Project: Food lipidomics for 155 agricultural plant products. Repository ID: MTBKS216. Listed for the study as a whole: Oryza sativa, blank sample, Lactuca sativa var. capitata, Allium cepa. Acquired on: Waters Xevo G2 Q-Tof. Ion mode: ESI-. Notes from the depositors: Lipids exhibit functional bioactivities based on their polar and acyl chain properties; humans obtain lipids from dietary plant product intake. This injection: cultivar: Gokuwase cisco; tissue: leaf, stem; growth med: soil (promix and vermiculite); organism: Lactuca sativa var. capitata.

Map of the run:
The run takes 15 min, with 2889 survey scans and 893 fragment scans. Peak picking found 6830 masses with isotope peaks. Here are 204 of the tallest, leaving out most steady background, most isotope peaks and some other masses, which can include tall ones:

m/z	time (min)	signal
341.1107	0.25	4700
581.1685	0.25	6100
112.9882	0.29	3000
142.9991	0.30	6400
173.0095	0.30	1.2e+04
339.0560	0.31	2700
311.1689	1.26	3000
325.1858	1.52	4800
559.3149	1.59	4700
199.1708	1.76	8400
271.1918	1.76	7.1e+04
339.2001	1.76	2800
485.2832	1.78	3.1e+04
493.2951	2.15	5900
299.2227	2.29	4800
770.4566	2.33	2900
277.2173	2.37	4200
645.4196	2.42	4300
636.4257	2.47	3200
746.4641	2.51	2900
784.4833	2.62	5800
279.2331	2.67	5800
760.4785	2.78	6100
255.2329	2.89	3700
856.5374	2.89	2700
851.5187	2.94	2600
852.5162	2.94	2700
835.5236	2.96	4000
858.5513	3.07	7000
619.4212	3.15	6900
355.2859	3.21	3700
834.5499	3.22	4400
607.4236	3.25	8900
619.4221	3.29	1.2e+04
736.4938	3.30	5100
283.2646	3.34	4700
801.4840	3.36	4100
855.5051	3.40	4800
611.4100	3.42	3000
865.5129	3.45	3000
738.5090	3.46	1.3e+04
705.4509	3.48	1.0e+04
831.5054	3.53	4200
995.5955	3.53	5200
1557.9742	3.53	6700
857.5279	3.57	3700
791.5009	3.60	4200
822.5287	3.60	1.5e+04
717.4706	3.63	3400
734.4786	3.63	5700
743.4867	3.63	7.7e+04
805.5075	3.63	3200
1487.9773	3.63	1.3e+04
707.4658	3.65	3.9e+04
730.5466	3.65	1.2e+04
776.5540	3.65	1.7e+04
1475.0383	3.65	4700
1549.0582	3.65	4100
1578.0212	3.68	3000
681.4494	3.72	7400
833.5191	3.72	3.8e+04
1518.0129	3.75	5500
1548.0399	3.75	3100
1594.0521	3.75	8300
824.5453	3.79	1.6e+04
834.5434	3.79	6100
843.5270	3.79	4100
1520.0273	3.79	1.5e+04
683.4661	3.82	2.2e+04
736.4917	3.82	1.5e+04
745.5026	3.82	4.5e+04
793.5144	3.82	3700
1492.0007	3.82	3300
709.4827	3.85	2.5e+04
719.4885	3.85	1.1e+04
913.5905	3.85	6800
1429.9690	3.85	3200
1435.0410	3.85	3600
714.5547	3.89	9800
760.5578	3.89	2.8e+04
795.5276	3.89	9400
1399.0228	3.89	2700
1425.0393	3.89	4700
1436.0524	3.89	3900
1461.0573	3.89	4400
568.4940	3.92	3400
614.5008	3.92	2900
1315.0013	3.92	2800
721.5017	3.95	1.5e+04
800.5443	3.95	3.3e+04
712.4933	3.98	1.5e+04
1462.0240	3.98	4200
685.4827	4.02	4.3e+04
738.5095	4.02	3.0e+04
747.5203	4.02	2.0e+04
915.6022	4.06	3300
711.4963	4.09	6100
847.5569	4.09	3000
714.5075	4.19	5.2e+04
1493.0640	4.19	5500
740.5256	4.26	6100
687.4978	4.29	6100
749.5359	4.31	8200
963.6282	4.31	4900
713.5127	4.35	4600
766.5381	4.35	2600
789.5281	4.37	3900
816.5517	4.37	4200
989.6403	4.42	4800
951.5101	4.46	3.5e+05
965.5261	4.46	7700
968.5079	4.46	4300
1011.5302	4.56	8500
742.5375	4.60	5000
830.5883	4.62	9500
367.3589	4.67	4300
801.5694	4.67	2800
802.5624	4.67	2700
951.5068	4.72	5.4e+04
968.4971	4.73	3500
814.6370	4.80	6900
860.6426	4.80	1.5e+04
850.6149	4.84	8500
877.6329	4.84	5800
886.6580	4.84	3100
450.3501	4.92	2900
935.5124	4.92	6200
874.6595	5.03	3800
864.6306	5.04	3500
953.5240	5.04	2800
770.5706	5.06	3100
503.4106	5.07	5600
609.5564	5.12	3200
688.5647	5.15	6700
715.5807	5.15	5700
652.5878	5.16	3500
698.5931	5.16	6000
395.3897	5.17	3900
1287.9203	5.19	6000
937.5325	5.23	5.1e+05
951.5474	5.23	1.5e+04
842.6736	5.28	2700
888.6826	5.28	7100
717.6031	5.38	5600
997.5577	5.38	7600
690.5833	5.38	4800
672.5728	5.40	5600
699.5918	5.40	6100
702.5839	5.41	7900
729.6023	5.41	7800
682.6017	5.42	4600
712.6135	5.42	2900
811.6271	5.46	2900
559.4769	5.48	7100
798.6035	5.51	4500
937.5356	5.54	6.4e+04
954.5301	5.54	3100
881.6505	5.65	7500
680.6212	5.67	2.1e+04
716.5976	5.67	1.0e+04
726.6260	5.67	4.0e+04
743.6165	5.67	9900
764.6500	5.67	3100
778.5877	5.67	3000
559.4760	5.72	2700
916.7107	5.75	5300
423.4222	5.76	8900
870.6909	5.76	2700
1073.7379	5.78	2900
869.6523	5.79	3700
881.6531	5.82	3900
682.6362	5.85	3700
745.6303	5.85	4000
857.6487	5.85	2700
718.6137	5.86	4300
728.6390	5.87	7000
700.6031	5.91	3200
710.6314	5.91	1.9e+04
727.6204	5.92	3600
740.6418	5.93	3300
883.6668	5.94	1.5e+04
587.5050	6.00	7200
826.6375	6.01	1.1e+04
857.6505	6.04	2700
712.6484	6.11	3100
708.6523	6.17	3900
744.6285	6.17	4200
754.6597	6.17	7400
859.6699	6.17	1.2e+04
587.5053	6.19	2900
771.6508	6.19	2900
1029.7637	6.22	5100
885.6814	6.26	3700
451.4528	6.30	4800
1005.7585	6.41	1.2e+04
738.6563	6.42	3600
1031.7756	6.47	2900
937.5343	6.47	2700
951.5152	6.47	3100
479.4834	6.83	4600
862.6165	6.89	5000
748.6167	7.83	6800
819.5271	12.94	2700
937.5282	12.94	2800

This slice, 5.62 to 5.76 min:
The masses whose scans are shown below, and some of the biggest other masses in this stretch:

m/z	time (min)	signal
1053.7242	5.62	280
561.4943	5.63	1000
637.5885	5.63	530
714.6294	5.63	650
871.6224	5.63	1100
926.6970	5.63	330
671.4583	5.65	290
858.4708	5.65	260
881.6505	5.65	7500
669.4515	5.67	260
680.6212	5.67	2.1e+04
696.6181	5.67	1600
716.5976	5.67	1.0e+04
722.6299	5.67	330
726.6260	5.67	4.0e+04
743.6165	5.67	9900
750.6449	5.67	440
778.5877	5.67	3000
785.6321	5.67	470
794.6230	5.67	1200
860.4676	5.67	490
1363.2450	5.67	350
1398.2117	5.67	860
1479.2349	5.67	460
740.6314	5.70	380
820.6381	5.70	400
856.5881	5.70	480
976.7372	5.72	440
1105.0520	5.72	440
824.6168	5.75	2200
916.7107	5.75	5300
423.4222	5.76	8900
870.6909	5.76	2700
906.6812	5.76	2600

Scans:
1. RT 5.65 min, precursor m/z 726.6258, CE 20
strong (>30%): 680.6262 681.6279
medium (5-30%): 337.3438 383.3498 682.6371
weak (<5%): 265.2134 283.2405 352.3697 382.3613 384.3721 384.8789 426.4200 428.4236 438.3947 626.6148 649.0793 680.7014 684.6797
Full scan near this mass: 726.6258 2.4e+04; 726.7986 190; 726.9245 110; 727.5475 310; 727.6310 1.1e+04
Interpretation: Ion formula C43H84NO7-; adduct and structure open. A better scan would help confirm this.

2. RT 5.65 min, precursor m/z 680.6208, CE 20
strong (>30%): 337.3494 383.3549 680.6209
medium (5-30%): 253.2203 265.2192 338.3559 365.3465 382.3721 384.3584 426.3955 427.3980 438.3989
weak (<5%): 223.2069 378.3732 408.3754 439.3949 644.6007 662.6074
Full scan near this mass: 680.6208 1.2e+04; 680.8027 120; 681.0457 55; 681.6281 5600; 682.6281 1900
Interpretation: Comes out with scan 1, and together they fit one molecule, C42H83NO5, as [M+HCOO]- there and [M-H]- here. The ion is then C42H82NO5-.
Peak formulas, by exact mass: 680.6209 C42H82NO5- precursor | 662.6074 C42H80NO4- (H2O lost) | 644.6007 C42H78NO3- (2 H2O lost) | 426.3955 C26H52NO3- | 383.3549 C24H47O3- | 378.3732 C25H48NO- | 337.3494 C23H45O- | 265.2192 C17H29O2- | 223.2069 C15H27O-

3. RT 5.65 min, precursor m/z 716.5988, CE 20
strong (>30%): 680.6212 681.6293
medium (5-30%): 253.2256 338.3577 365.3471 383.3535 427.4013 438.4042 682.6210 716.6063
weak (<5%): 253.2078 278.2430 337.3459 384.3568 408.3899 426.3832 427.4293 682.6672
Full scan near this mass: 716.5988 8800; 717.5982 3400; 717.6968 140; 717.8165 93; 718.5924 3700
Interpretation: Elutes with scan 1, and together they fit one molecule, C42H83NO5, as [M+HCOO]- there and [M+Cl]- here. The ion is then C42H83ClNO5-.
Peak formulas, by exact mass: 680.6212 C42H82NO5- (HCl lost) | 383.3535 C24H47O3-

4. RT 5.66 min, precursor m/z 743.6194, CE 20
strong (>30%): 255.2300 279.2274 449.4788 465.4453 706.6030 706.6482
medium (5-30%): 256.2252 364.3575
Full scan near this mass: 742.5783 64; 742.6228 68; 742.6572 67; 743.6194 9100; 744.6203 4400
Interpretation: Appears at about the same time as scan 3, and together they fit one molecule, C42H83NO5, as [M+Cl]- there and [M+NO3]- here. Going by this scan only: Tentative composition C47H83O6-. Some main peaks are unassigned, so the spectrum may be mixed.

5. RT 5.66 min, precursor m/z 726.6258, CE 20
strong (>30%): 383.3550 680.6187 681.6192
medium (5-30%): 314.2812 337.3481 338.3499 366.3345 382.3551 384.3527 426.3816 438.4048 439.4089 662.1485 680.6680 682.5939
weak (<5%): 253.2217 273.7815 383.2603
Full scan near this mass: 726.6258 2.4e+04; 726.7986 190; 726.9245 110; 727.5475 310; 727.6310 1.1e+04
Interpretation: Appears at about the same time as scan 3, and together they fit one molecule, C42H83NO5, as [M+Cl]- there and [M+HCOO]- here. The ion is then C43H84NO7-.
Peak formulas, by exact mass: 682.5939 C41H80NO6- (C2H4O lost) | 680.6187 C42H82NO5- (CH2O2 lost) | 337.3481 C23H45O-

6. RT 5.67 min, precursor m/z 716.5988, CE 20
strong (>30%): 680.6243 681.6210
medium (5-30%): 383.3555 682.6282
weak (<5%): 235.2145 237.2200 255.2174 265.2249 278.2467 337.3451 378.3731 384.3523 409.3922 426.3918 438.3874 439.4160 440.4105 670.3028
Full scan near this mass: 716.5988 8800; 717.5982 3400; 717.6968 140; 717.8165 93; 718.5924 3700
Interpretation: Appears at about the same time as scan 1, and the two masses fit one molecule, C42H83NO5, as [M+HCOO]- there and [M+Cl]- here. That would make the ion C42H83ClNO5-.
Peak formulas, by exact mass: 680.6243 C42H82NO5- (HCl lost) | 426.3918 C26H52NO3-

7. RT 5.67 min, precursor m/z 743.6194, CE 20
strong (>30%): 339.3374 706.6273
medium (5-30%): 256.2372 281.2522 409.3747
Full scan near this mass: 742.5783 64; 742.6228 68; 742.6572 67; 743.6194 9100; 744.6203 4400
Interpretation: Comes out with scan 3, and together they fit one molecule, C42H83NO5, as [M+Cl]- there and [M+NO3]- here. From this scan alone: Tentative composition C47H83O6-. A better scan would help confirm this. Some main peaks are unassigned, so the spectrum may be mixed.

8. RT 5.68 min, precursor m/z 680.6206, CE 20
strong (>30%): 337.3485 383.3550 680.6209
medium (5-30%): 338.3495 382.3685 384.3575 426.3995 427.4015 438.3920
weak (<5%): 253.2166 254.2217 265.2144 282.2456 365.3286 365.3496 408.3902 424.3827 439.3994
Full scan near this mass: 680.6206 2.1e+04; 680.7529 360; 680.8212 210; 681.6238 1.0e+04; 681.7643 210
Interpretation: Appears at about the same time as scan 3, and the two masses fit one molecule, C42H83NO5, as [M+Cl]- there and [M-H]- here. So this ion is probably C42H82NO5-.
Peak formulas, by exact mass: 680.6209 C42H82NO5- precursor | 438.3920 C27H52NO3- | 383.3550 C24H47O3- | 382.3685 C24H48NO2- | 337.3485 C23H45O- | 282.2456 C17H32NO2- | 253.2166 C16H29O2-

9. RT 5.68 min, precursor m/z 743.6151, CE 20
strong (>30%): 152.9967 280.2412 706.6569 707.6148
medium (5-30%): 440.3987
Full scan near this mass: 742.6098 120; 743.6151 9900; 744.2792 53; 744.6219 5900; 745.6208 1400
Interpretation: Elutes with scan 3, and the two masses fit one molecule, C42H83NO5, as [M+Cl]- there and [M+NO3]- here. From this scan alone: Tentative composition C47H83O6-. A better scan would help confirm this. Some main peaks are unassigned, so the spectrum may be mixed.

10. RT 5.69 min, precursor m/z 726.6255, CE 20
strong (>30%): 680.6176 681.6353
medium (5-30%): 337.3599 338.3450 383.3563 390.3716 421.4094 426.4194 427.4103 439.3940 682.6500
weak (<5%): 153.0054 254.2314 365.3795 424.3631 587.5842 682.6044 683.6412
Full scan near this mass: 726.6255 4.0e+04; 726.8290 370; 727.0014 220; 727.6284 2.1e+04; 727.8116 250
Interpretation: Elutes with scan 3, and together they fit one molecule, C42H83NO5, as [M+Cl]- there and [M+HCOO]- here. The ion is then C43H84NO7-.
Peak formulas, by exact mass: 680.6176 C42H82NO5- (CH2O2 lost) | 390.3716 C26H48NO- | 383.3563 C27H45N-• | 338.3450 C22H44NO-

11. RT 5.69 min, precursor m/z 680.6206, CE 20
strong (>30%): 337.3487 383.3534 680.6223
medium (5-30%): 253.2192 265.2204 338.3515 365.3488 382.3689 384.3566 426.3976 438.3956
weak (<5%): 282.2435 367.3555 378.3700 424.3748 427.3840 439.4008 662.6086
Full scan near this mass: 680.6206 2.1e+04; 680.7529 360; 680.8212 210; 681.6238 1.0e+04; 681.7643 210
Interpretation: Comes out with scan 3, and together they fit one molecule, C42H83NO5, as [M+Cl]- there and [M-H]- here. The ion is then C42H82NO5-.
Peak formulas, by exact mass: 680.6223 C42H82NO5- precursor | 662.6086 C42H80NO4- (H2O lost) | 438.3956 C27H52NO3- | 426.3976 C26H52NO3- | 383.3534 C24H47O3- | 382.3689 C24H48NO2- | 367.3555 C24H47O2- | 337.3487 C23H45O- | 282.2435 C17H32NO2-

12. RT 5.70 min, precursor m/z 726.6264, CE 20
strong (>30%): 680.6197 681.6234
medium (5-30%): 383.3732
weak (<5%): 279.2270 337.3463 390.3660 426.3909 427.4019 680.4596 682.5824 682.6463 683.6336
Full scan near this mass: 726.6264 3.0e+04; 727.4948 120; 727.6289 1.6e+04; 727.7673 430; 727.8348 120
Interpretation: Elutes with scan 3, and together they fit one molecule, C42H83NO5, as [M+Cl]- there and [M+HCOO]- here. So this ion is probably C43H84NO7-.
Peak formulas, by exact mass: 680.6197 C42H82NO5- (CH2O2 lost) | 337.3463 C23H45O-

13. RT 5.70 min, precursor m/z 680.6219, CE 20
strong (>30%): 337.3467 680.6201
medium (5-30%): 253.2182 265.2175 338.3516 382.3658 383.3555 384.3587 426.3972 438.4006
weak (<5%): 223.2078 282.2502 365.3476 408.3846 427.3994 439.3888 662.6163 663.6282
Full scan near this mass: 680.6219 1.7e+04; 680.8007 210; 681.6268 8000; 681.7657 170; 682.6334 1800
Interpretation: Appears at about the same time as scan 3, and together they fit one molecule, C42H83NO5, as [M+Cl]- there and [M-H]- here. So this ion is probably C42H82NO5-.
Peak formulas, by exact mass: 680.6201 C42H82NO5- precursor | 426.3972 C26H52NO3- | 408.3846 C26H50NO2- | 383.3555 C24H47O3- | 337.3467 C23H45O- | 265.2175 C17H29O2- | 253.2182 C16H29O2- | 223.2078 C15H27O-

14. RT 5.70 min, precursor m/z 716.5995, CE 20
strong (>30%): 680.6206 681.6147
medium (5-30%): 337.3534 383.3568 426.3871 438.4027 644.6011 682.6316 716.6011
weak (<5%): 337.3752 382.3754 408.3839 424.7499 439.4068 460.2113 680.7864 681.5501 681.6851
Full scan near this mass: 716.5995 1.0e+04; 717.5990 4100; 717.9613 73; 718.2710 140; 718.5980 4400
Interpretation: Appears at about the same time as scan 1, and the two masses fit one molecule, C42H83NO5, as [M+HCOO]- there and [M+Cl]- here. That would make the ion C42H83ClNO5-.
Peak formulas, by exact mass: 716.6011 C42H83ClNO5- precursor | 680.6206 C42H82NO5- (HCl lost) | 644.6011 C42H78NO3- | 426.3871 C27H53ClN- | 383.3568 C27H45N-•

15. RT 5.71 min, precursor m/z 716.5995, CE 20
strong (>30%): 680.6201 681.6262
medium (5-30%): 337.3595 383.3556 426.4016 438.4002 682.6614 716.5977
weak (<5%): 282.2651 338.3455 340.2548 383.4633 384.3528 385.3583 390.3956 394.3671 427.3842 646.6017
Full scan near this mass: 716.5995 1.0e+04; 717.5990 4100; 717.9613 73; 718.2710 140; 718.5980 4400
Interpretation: Appears at about the same time as scan 1, and together they fit one molecule, C42H83NO5, as [M+HCOO]- there and [M+Cl]- here. So this ion is probably C42H83ClNO5-.
Peak formulas, by exact mass: 716.5977 C42H83ClNO5- precursor | 680.6201 C42H82NO5- (HCl lost)

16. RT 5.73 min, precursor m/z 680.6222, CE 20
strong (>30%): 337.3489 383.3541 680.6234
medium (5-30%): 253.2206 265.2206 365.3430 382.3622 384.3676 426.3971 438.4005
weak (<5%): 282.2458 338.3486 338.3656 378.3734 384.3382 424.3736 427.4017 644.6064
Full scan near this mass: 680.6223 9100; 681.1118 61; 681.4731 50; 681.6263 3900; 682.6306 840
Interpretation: Comes out with scan 3, and the two masses fit one molecule, C42H83NO5, as [M+Cl]- there and [M-H]- here. Lipid Cer 42:1;O4 (C42H83NO5, [M-H]-); chains and positions are not fixed. Another ion of the same compound would help confirm this.
Peak formulas, by exact mass: 680.6234 C42H82NO5- precursor | 426.3971 C26H52NO3- | 383.3541 C24H47O3- | 378.3734 C25H48NO- | 365.3430 C24H45O2- | 337.3489 C23H45O- | 282.2458 C17H32NO2-

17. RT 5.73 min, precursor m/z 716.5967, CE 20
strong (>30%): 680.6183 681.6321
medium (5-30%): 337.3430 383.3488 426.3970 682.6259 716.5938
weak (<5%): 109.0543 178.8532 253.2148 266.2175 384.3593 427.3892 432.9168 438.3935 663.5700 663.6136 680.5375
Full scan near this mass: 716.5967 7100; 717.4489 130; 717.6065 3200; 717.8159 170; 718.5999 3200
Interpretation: Appears at about the same time as scan 16, and the two masses fit one molecule, C42H83NO5, as [M-H]- there and [M+Cl]- here. So this ion is probably C42H83ClNO5-.
Peak formulas, by exact mass: 716.5938 C42H83ClNO5- precursor | 680.6183 C42H82NO5- (HCl lost) | 438.3935 C27H52NO3- | 426.3970 C26H52NO3-

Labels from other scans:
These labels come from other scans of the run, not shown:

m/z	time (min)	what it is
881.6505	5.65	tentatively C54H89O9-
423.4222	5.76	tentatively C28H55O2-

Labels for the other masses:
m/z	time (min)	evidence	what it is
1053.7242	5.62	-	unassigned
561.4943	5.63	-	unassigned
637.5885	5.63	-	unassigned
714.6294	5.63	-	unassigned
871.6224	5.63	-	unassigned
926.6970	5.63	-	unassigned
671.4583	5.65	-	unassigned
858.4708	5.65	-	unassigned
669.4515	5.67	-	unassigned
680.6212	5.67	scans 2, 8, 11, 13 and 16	likely Cer 42:1;O4, C42H83NO5 [M-H]-
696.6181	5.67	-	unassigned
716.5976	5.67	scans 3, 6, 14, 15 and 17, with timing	probably [M+Cl]- of the molecule that gives 680.6212 (likely Cer 42:1;O4)
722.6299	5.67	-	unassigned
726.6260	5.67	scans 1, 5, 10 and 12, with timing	probably [M+HCOO]- of the molecule that gives 680.6212 (likely Cer 42:1;O4)
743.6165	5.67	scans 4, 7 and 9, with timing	tentatively C47H83O6- (the spectrum may be mixed), though it may just be [M+NO3]- of the molecule that gives 680.6212 (likely Cer 42:1;O4)
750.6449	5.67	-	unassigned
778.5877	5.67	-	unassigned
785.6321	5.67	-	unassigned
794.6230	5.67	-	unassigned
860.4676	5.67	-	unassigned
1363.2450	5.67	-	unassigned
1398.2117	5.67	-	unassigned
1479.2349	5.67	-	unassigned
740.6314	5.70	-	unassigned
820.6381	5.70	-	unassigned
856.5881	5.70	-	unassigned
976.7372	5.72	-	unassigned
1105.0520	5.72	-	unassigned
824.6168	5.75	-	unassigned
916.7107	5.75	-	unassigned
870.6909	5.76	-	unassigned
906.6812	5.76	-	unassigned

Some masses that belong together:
- At 5.67 min, 3 masses probably come from one molecule, likely Cer 42:1;O4 (C42H83NO5): 680.6212 [M-H]-, 726.6260 [M+HCOO]- and 716.5976 [M+Cl]-.